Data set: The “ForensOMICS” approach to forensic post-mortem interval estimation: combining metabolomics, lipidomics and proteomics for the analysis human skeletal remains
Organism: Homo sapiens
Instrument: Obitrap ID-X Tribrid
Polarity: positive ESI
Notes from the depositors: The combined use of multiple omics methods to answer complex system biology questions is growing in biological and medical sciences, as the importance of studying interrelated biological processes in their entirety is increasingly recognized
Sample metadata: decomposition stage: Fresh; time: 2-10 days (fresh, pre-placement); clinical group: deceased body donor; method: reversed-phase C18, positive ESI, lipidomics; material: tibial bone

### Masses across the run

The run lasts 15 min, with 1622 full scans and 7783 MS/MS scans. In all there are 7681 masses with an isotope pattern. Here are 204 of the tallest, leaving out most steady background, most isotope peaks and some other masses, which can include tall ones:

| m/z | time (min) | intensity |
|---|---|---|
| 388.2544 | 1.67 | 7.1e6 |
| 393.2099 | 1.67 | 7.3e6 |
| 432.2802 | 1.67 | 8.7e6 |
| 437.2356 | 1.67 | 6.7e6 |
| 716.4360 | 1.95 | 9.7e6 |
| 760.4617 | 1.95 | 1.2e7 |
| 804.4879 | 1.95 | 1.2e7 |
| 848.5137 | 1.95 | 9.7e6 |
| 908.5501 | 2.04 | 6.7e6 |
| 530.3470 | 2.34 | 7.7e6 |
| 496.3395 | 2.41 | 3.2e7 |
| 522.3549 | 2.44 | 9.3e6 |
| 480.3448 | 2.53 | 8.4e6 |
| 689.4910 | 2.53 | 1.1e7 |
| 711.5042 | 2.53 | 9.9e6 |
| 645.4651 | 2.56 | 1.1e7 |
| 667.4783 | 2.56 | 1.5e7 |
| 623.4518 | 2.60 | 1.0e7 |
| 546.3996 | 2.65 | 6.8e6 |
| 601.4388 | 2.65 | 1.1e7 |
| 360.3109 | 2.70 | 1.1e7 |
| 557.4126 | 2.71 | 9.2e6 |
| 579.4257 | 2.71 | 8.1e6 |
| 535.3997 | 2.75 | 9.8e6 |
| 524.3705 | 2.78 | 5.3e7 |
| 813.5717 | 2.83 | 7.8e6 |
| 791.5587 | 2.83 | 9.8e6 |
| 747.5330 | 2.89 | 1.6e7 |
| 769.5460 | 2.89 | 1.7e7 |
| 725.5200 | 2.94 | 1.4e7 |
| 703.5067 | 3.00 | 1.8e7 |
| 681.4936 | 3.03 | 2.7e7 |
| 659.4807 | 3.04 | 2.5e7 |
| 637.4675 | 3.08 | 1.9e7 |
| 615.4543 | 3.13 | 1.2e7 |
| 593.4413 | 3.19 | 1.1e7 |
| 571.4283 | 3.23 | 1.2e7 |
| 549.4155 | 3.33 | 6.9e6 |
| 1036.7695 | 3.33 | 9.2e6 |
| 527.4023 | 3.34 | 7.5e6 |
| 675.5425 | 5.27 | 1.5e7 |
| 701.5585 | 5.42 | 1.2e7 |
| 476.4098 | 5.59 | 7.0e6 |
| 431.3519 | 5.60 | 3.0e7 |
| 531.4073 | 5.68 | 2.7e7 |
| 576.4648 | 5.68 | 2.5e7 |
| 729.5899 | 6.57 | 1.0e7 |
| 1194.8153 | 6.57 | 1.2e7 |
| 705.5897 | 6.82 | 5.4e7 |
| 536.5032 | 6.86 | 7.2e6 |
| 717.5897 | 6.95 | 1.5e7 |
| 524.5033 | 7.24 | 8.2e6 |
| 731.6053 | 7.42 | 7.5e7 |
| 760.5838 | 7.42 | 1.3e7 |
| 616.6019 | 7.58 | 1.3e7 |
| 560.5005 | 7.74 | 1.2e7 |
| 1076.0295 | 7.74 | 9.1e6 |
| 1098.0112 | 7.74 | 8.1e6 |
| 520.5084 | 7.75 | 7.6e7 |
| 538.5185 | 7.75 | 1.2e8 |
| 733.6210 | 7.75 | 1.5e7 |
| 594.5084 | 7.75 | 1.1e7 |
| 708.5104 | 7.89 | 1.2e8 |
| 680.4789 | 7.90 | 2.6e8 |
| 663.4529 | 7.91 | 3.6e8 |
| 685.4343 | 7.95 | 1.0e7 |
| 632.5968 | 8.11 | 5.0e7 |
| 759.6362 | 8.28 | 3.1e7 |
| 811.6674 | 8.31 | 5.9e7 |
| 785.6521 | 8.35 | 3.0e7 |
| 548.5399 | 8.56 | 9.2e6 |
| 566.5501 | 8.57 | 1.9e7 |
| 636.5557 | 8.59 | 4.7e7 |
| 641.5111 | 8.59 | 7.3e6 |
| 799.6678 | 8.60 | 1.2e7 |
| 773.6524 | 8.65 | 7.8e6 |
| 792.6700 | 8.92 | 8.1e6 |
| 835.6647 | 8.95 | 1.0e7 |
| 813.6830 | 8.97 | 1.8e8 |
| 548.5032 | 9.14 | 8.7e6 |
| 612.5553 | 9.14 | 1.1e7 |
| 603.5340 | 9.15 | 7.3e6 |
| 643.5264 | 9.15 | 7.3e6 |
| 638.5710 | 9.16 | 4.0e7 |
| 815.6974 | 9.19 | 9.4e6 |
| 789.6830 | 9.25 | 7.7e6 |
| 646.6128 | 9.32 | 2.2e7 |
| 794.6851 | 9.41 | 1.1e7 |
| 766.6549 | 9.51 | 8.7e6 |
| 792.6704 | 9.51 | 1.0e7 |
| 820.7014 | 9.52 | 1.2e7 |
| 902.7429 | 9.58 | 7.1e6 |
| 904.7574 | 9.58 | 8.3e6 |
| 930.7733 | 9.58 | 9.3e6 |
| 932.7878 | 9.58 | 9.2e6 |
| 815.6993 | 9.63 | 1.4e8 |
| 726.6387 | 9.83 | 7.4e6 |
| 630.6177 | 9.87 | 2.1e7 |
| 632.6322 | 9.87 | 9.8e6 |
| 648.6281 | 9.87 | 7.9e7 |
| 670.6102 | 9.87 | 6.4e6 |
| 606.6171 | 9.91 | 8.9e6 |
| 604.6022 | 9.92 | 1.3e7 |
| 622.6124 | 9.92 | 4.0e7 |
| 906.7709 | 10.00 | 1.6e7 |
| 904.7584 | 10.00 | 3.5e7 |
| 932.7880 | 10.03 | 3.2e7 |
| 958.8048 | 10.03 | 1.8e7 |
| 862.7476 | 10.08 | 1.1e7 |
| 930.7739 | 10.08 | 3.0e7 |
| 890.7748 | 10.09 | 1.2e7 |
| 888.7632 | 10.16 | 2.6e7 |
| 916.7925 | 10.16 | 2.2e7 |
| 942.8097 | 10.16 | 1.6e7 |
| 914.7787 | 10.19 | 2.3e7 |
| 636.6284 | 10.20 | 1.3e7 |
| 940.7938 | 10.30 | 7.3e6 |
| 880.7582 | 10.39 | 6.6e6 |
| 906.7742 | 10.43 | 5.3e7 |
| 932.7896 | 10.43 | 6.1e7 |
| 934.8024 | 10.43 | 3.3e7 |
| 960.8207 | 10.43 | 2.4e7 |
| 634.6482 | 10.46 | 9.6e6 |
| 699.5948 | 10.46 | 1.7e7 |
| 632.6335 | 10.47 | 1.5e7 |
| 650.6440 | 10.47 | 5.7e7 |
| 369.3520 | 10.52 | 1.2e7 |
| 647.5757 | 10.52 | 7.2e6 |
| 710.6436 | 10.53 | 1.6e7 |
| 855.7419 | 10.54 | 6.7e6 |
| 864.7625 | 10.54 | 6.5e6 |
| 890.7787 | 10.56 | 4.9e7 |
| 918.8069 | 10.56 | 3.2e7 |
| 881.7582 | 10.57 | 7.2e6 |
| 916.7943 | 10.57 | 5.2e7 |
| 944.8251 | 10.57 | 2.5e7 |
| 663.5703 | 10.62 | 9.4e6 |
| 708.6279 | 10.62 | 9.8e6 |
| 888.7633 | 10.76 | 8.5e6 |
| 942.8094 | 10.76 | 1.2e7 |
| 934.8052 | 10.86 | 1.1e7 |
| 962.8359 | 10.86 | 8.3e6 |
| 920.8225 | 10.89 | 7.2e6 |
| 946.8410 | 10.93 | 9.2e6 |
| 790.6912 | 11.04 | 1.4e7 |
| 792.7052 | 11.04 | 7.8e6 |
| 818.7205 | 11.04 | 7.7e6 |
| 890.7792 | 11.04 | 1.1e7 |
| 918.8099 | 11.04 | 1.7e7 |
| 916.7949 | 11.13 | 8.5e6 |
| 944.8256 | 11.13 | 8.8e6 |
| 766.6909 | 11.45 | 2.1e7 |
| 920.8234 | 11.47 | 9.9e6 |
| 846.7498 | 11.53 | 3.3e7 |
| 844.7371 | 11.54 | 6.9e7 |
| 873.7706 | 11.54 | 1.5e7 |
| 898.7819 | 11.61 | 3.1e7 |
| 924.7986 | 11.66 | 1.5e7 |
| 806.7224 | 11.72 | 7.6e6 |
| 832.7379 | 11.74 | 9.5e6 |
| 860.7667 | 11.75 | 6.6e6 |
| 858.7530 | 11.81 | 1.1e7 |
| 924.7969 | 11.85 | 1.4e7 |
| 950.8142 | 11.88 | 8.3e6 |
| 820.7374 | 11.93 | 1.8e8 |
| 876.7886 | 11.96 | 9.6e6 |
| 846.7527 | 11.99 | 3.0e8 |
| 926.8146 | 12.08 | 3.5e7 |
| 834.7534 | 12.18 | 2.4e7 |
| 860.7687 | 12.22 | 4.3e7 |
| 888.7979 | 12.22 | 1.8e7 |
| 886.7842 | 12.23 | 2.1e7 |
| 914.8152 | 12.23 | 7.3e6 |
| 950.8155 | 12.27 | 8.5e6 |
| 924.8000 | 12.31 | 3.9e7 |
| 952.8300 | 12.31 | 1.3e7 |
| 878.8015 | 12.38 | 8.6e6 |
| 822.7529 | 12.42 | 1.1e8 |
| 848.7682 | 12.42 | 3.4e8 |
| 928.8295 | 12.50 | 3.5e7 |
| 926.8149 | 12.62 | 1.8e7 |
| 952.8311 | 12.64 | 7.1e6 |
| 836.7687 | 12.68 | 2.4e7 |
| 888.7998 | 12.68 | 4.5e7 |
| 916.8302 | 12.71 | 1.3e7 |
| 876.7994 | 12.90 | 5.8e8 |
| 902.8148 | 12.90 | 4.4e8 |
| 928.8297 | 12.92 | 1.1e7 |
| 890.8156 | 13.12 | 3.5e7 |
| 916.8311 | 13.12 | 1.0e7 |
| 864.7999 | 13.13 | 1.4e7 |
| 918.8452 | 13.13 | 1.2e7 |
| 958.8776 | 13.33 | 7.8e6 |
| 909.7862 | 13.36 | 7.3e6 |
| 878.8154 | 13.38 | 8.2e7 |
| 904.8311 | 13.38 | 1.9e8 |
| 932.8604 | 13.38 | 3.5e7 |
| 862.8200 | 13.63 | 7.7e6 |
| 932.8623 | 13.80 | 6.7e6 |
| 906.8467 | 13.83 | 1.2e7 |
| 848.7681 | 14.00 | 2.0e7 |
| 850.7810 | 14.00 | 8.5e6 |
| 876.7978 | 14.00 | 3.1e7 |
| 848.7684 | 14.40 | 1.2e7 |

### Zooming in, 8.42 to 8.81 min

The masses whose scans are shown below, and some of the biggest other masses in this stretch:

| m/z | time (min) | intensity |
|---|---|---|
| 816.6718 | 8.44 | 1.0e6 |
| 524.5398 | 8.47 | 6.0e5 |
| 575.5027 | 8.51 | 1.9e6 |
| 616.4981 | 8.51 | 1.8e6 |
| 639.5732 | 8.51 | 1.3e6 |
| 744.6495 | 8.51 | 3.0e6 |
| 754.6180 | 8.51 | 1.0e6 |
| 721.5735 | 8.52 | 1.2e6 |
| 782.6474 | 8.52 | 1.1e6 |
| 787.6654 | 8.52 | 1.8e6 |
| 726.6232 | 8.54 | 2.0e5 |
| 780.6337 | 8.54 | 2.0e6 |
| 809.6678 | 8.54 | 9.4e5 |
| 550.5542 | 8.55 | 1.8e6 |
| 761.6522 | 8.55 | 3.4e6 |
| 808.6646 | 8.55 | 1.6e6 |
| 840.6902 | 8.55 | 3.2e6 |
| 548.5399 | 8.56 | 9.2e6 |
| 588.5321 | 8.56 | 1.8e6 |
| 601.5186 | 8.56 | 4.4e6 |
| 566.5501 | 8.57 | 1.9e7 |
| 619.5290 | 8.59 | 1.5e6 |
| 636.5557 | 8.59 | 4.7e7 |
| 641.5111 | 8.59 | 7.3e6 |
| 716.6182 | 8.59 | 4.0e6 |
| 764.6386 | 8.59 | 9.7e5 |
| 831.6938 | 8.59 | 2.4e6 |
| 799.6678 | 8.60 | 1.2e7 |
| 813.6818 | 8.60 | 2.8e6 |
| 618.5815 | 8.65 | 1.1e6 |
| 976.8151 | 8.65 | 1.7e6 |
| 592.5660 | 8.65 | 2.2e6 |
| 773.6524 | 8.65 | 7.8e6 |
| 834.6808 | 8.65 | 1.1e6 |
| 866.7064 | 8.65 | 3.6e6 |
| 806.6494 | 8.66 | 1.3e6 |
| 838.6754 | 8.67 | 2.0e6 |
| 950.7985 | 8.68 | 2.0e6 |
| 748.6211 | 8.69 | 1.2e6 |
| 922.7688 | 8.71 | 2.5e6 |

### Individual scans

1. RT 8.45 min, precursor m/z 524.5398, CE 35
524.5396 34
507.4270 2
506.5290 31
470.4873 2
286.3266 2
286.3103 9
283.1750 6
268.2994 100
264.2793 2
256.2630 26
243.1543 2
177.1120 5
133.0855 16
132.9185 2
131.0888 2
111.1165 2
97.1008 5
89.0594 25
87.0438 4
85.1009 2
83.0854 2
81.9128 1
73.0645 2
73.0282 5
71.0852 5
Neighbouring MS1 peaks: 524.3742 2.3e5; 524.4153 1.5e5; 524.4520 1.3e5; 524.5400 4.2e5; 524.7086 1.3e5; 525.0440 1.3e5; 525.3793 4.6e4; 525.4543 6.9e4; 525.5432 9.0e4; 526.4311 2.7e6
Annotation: Likely formula C34H69NO2 ([M+H]+, ion C34H70NO2+).
Annotated peaks:
71.0852 C5H11+
73.0282 C3H5O2+
87.0438 C4H7O2+
97.1008 C7H13+
256.2630 C16H34NO+
268.2994 C18H38N+
286.3103 C18H40NO+
506.5290 C34H68NO+ (loss of H2O)
524.5396 precursor

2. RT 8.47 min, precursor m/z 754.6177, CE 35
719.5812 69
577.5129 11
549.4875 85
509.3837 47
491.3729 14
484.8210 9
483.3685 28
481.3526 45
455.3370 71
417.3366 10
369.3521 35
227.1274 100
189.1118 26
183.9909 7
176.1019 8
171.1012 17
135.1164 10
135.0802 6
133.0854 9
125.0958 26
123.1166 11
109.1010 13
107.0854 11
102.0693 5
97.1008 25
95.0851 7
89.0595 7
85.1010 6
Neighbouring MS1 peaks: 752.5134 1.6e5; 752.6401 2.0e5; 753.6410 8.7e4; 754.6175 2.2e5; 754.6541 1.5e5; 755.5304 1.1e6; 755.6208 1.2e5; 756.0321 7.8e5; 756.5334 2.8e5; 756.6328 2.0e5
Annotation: Best ion formula, uncertain: C44H84NO8+.
Annotated peaks:
85.1010 C6H13+
95.0851 C7H11+
97.1008 C7H13+
107.0854 C8H11+
109.1010 C8H13+
123.1166 C9H15+
125.0958 C8H13O+
135.0802 C9H11O+
135.1164 C10H15+
171.1012 C9H15O3+
189.1118 C9H17O4+
227.1274 C12H19O4+
455.3370 C26H47O6+
481.3526 C28H49O6+
483.3685 C28H51O6+
509.3837 C30H53O6+
549.4875 C35H65O4+
719.5812 C44H79O7+ (loss of H2O + NH3)

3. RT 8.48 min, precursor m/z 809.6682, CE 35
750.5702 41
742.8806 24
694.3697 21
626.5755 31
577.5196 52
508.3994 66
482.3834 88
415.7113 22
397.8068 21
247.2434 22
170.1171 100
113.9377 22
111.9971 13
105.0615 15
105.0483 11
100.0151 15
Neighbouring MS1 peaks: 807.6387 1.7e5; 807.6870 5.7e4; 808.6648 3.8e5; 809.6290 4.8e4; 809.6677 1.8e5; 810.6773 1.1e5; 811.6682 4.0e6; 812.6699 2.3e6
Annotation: Tentatively the lipid HexCer 42:2;O3 (C48H91NO9, [M+H-H2O]+). What was isolated is the M+1 isotope of that ion.

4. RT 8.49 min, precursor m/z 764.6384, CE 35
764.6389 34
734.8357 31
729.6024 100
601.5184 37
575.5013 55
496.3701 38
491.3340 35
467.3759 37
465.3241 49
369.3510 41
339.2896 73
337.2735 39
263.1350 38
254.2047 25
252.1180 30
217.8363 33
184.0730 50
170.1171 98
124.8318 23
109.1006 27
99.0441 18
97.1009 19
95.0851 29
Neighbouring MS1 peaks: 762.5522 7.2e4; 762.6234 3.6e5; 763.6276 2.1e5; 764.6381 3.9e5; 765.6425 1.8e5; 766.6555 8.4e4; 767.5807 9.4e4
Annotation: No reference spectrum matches. No formula scored well. Neutral losses: H2O + NH3 to 729.6024. Low-mass fragments fit 170.1171 C9H16NO2+, 109.1006 C8H13+, 99.0441 C5H7O2+, 97.1009 C7H13+, 95.0851 C7H11+.

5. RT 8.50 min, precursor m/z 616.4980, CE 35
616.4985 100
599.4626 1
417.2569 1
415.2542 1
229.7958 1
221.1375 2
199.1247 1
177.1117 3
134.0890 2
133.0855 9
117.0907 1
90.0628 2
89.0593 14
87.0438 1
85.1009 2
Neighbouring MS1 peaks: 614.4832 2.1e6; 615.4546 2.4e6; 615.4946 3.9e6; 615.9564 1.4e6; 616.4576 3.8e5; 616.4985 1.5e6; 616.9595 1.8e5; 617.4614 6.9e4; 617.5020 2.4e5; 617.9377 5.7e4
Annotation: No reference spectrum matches. No formula scored well. Low-mass fragments fit 117.0907 C6H13O2+, 89.0593 C4H9O2+, 87.0438 C4H7O2+, 85.1009 C6H13+. Possible markers: 89.0593 (polyethylene glycol unit). The spectrum may be mixed.

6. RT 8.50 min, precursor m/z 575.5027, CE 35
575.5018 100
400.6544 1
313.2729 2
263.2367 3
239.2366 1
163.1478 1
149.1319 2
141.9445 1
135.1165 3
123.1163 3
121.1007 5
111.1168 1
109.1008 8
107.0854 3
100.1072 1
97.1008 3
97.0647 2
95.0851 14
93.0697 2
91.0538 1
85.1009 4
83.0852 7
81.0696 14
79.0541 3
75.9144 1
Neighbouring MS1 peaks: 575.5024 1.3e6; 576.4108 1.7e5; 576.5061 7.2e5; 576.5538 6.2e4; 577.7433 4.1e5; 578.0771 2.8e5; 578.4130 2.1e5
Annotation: Composition C37H67O4+; not identified further. Class: Glycerolipids. This scan alone may not settle the call.
Annotated peaks:
79.0541 C6H7+
81.0696 C6H9+
83.0852 C6H11+
85.1009 C6H13+
91.0538 C7H7+
93.0697 C7H9+
95.0851 C7H11+
97.0647 C6H9O+
97.1008 C7H13+
107.0854 C8H11+
109.1008 C8H13+
111.1168 C8H15+
121.1007 C9H13+
123.1163 C9H15+
135.1165 C10H15+
149.1319 C11H17+
163.1478 C12H19+
239.2366 C16H31O+
263.2367 C18H31O+
313.2729 C19H37O3+
575.5018 precursor

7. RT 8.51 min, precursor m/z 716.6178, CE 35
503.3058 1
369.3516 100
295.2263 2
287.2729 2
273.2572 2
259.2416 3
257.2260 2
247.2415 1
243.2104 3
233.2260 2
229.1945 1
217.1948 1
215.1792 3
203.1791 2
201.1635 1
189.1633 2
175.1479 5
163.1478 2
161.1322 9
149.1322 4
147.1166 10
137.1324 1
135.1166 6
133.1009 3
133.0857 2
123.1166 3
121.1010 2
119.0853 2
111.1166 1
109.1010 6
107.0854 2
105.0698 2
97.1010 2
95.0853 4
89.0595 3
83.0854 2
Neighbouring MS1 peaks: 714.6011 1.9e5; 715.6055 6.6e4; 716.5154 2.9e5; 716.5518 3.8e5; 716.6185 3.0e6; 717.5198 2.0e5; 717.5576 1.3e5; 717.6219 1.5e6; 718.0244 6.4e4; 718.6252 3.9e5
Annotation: C45H82NO5+ fits the precursor's mass; [M+NH4]+ of C45H78O5. Structure not assigned.
Annotated peaks:
95.0853 C7H11+
109.1010 C8H13+
135.1166 C10H15+
147.1166 C11H15+
161.1322 C12H17+
175.1479 C13H19+
369.3516 C27H45+

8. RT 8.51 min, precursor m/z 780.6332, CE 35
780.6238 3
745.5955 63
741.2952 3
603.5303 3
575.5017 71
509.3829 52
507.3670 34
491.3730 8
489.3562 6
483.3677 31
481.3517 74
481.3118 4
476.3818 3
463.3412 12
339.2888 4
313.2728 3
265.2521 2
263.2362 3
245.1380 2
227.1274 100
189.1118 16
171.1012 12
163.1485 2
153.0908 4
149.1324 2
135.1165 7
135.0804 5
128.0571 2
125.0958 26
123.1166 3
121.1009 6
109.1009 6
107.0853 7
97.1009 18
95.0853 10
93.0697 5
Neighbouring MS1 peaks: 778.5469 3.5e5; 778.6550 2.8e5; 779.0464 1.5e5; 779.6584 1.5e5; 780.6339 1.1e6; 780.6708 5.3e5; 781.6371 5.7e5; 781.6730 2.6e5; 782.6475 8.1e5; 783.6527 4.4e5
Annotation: Best ion formula, uncertain: C46H86NO8+.
Annotated peaks:
93.0697 C7H9+
95.0853 C7H11+
97.1009 C7H13+
107.0853 C8H11+
109.1009 C8H13+
121.1009 C9H13+
125.0958 C8H13O+
135.0804 C9H11O+
135.1165 C10H15+
171.1012 C9H15O3+
189.1118 C9H17O4+
227.1274 C12H19O4+
339.2888 C21H39O3+
463.3412 C28H47O5+
481.3517 C28H49O6+
483.3677 C28H51O6+
491.3730 C30H51O5+
507.3670 C30H51O6+
509.3829 C30H53O6+
575.5017 C37H67O4+
745.5955 C46H81O7+ (loss of H2O + NH3)
780.6238 precursor

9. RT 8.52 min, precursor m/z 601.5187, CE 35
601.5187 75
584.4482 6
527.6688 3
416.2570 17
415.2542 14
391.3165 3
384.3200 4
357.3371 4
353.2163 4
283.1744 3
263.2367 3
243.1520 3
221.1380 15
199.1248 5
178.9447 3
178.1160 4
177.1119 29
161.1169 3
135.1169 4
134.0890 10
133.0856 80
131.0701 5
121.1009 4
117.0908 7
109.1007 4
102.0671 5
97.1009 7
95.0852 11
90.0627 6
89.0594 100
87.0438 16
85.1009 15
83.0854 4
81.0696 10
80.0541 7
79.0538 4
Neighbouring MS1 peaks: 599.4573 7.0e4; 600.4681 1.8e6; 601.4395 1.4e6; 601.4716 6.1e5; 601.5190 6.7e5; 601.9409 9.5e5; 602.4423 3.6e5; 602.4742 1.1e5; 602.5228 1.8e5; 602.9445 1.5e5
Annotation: Best ion formula, uncertain: C39H69O4+. The spectrum may be mixed.
Annotated peaks:
81.0696 C6H9+
85.1009 C6H13+
87.0438 C4H7O2+
95.0852 C7H11+
97.1009 C7H13+
117.0908 C6H13O2+
121.1009 C9H13+
131.0701 C6H11O3+
601.5187 precursor

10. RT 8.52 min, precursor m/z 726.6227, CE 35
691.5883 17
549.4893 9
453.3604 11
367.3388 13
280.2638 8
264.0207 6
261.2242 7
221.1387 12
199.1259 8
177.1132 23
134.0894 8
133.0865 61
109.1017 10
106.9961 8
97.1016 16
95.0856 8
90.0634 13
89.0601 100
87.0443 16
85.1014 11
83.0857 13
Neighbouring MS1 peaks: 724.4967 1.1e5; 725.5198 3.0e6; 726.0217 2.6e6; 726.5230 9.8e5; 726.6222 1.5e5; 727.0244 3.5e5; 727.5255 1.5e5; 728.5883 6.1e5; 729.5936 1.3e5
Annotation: Composition C43H84NO7+; not identified further. Class: Glycerolipids. This scan alone may not settle the call. The spectrum may be mixed.
Annotated peaks:
83.0857 C6H11+
85.1014 C6H13+
87.0443 C4H7O2+
95.0856 C7H11+
97.1016 C7H13+
109.1017 C8H13+

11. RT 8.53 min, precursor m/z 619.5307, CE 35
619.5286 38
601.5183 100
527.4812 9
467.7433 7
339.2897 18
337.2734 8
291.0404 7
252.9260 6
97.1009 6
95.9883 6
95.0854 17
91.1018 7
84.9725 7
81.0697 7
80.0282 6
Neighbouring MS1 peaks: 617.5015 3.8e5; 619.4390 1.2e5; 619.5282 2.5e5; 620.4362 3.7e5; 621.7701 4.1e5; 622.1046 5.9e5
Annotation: Likely formula C39H70O5 ([M+H]+, ion C39H71O5+). This scan alone may not settle the call.
Annotated peaks:
81.0697 C6H9+
95.0854 C7H11+
97.1009 C7H13+
337.2734 C21H37O3+
339.2897 C21H39O3+
527.4812 C36H63O2+ (loss of C3H8O3)
601.5183 C39H69O4+ (loss of H2O)
619.5286 precursor

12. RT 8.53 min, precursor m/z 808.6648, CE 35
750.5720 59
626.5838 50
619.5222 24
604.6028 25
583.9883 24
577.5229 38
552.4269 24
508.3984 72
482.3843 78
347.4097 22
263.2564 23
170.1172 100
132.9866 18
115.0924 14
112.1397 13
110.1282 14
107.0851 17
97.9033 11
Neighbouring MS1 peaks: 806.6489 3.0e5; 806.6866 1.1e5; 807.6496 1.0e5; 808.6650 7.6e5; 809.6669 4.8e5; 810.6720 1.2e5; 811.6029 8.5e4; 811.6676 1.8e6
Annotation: Tentatively the lipid HexCer 42:3;O2 (C48H89NO8, [M+H]+). This scan alone may not settle the call.
Annotated peaks:
107.0851 C8H11+
170.1172 C9H16NO2+
482.3843 C28H52NO5+
508.3984 C30H54NO5+
604.6028 C40H78NO2+
626.5838 C42H76NO2+

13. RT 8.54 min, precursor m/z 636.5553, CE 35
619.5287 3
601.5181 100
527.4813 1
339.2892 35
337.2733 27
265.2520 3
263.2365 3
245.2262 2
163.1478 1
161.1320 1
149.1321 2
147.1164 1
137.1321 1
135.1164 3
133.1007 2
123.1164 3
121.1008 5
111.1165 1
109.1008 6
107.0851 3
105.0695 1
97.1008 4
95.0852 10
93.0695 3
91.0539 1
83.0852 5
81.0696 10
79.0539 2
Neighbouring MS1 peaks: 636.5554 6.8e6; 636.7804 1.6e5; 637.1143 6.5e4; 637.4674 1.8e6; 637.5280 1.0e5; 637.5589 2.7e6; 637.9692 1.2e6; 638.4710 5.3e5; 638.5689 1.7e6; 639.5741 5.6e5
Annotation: Comes out with scan 11, and together they fit one molecule, C39H70O5, as [M+H]+ there and [M+NH4]+ here. Fragments are those of a diacylglycerol. Mass fits DG 18:1_18:2, C39H70O5, as [M+NH4]+.
Annotated peaks:
81.0696 C6H9+
83.0852 C6H11+
95.0852 C7H11+
109.1008 C8H13+
121.1008 C9H13+
337.2733 C21H37O3+
339.2892 C21H39O3+
601.5181 C39H69O4+ (loss of H2O + NH3)

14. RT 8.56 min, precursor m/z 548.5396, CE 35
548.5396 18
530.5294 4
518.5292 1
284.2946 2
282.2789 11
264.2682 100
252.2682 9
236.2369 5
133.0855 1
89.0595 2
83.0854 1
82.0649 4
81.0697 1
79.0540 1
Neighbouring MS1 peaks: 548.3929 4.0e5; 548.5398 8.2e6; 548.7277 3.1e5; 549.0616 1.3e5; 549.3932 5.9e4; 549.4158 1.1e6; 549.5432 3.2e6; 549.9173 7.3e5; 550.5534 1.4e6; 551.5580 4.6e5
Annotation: Composition C36H70NO2+; not identified further. Class: Sphingolipids.
Annotated peaks:
236.2369 C16H30N+
252.2682 C17H34N+
264.2682 C18H34N+
282.2789 C18H36NO+
530.5294 C36H68NO+ (loss of H2O)
548.5396 precursor

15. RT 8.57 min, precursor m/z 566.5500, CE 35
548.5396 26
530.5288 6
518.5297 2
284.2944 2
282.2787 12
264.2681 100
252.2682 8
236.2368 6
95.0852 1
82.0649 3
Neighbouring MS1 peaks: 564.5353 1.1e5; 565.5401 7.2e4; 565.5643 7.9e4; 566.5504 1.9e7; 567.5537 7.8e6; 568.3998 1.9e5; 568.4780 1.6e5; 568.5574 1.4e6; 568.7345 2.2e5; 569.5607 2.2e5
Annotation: Cer 18:1;O2/18:0, C36H71NO3, [M+H]+; ceramide by its class-specific fragments.
Annotated peaks:
236.2368 C16H30N+
252.2682 C17H34N+
264.2681 C18H34N+
282.2787 C18H36NO+
530.5288 C36H68NO+ (loss of 2 H2O)
548.5396 C36H70NO2+ (loss of H2O)

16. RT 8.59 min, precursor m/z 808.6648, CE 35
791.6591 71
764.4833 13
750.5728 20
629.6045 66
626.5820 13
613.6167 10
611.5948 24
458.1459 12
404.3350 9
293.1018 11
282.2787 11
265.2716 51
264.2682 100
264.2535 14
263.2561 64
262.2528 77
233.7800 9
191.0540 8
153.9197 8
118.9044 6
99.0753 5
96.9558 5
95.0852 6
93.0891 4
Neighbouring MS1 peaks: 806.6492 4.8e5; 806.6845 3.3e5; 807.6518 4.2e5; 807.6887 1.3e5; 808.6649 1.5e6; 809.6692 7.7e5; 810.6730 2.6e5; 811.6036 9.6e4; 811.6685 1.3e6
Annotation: hexosylceramide; HexCer 42:3;O2; C48H89NO8; [M+H]+.
Annotated peaks:
95.0852 C7H11+
191.0540 C7H11O6+
262.2528 C18H32N+
264.2682 C18H34N+
282.2787 C18H36NO+
293.1018 C15H17O6+
404.3350 C22H46NO5+
611.5948 C39H79O4+
629.6045 C39H81O5+
791.6591 C48H89NO7+•

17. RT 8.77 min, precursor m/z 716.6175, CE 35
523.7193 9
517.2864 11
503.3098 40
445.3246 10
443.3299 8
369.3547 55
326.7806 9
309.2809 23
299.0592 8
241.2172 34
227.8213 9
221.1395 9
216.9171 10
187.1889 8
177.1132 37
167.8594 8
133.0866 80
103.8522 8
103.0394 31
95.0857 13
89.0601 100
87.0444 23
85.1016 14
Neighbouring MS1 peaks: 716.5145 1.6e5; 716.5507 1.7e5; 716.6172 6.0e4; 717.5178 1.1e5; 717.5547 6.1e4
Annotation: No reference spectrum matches. No formula scored well. Low-mass fragments fit 95.0857 C7H11+, 87.0444 C4H7O2+, 85.1016 C6H13+. The spectrum may be mixed.

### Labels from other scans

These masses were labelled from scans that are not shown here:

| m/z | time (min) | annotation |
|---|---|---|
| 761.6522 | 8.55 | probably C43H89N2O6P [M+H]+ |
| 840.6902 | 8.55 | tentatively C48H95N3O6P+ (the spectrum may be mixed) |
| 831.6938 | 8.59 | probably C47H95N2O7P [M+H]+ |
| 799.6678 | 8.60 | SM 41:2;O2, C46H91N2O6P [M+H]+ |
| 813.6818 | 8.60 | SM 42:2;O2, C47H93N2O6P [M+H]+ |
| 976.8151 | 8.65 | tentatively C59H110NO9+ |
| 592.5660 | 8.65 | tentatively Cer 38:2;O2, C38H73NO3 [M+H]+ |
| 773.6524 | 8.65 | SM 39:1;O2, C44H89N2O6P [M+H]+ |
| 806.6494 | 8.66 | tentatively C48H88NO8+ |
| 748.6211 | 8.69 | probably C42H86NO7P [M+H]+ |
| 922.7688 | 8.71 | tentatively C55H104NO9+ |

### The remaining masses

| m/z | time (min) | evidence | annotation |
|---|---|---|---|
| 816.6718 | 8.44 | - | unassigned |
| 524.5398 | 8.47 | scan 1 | probably C34H69NO2 [M+H]+ |
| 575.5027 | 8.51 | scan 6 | probably C37H67O4+ |
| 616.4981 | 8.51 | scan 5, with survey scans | probably an isotope peak of 615.4940 |
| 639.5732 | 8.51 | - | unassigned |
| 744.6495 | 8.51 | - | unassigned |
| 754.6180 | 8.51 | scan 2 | tentatively C44H84NO8+ |
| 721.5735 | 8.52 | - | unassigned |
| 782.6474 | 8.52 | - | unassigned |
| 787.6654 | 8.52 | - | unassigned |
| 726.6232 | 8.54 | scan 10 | probably C43H84NO7+ (the spectrum may be mixed) |
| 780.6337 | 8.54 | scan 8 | tentatively C46H86NO8+ |
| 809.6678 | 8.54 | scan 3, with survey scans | probably an isotope peak of 808.6646 |
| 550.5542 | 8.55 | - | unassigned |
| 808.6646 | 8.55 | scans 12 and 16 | HexCer 42:3;O2, C48H89NO8 [M+H]+ |
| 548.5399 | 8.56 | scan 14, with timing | probably [M+H-H2O]+ of the molecule that gives 566.5501 (Cer 18:1;O2/18:0) |
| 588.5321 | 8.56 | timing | probably [M+Na]+ of the molecule that gives 566.5501 (Cer 18:1;O2/18:0) |
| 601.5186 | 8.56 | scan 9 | tentatively C39H69O4+ (the spectrum may be mixed) |
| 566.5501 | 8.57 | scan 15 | Cer 18:1;O2/18:0, C36H71NO3 [M+H]+ |
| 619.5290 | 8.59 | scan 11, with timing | probably [M+H]+ of the molecule that gives 636.5557 (DG 18:1_18:2) |
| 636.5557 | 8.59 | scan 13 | DG 18:1_18:2, C39H70O5 [M+NH4]+ |
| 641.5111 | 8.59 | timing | probably [M+Na]+ of the molecule that gives 636.5557 (DG 18:1_18:2) |
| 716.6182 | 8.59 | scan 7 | probably C45H78O5 [M+NH4]+ |
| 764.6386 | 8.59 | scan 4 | unassigned |
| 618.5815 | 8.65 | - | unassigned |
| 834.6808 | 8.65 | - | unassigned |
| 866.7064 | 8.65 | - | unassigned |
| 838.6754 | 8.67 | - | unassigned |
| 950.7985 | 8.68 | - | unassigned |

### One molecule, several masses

- At 8.57 min, 3 masses probably come from one molecule, Cer 18:1;O2/18:0 (C36H71NO3): 566.5501 [M+H]+, 588.5321 [M+Na]+ and 548.5399 [M+H-H2O]+.
- At 8.59 min, 3 masses probably come from one molecule, DG 18:1_18:2 (C39H70O5): 636.5557 [M+NH4]+, 619.5290 [M+H]+ and 641.5111 [M+Na]+.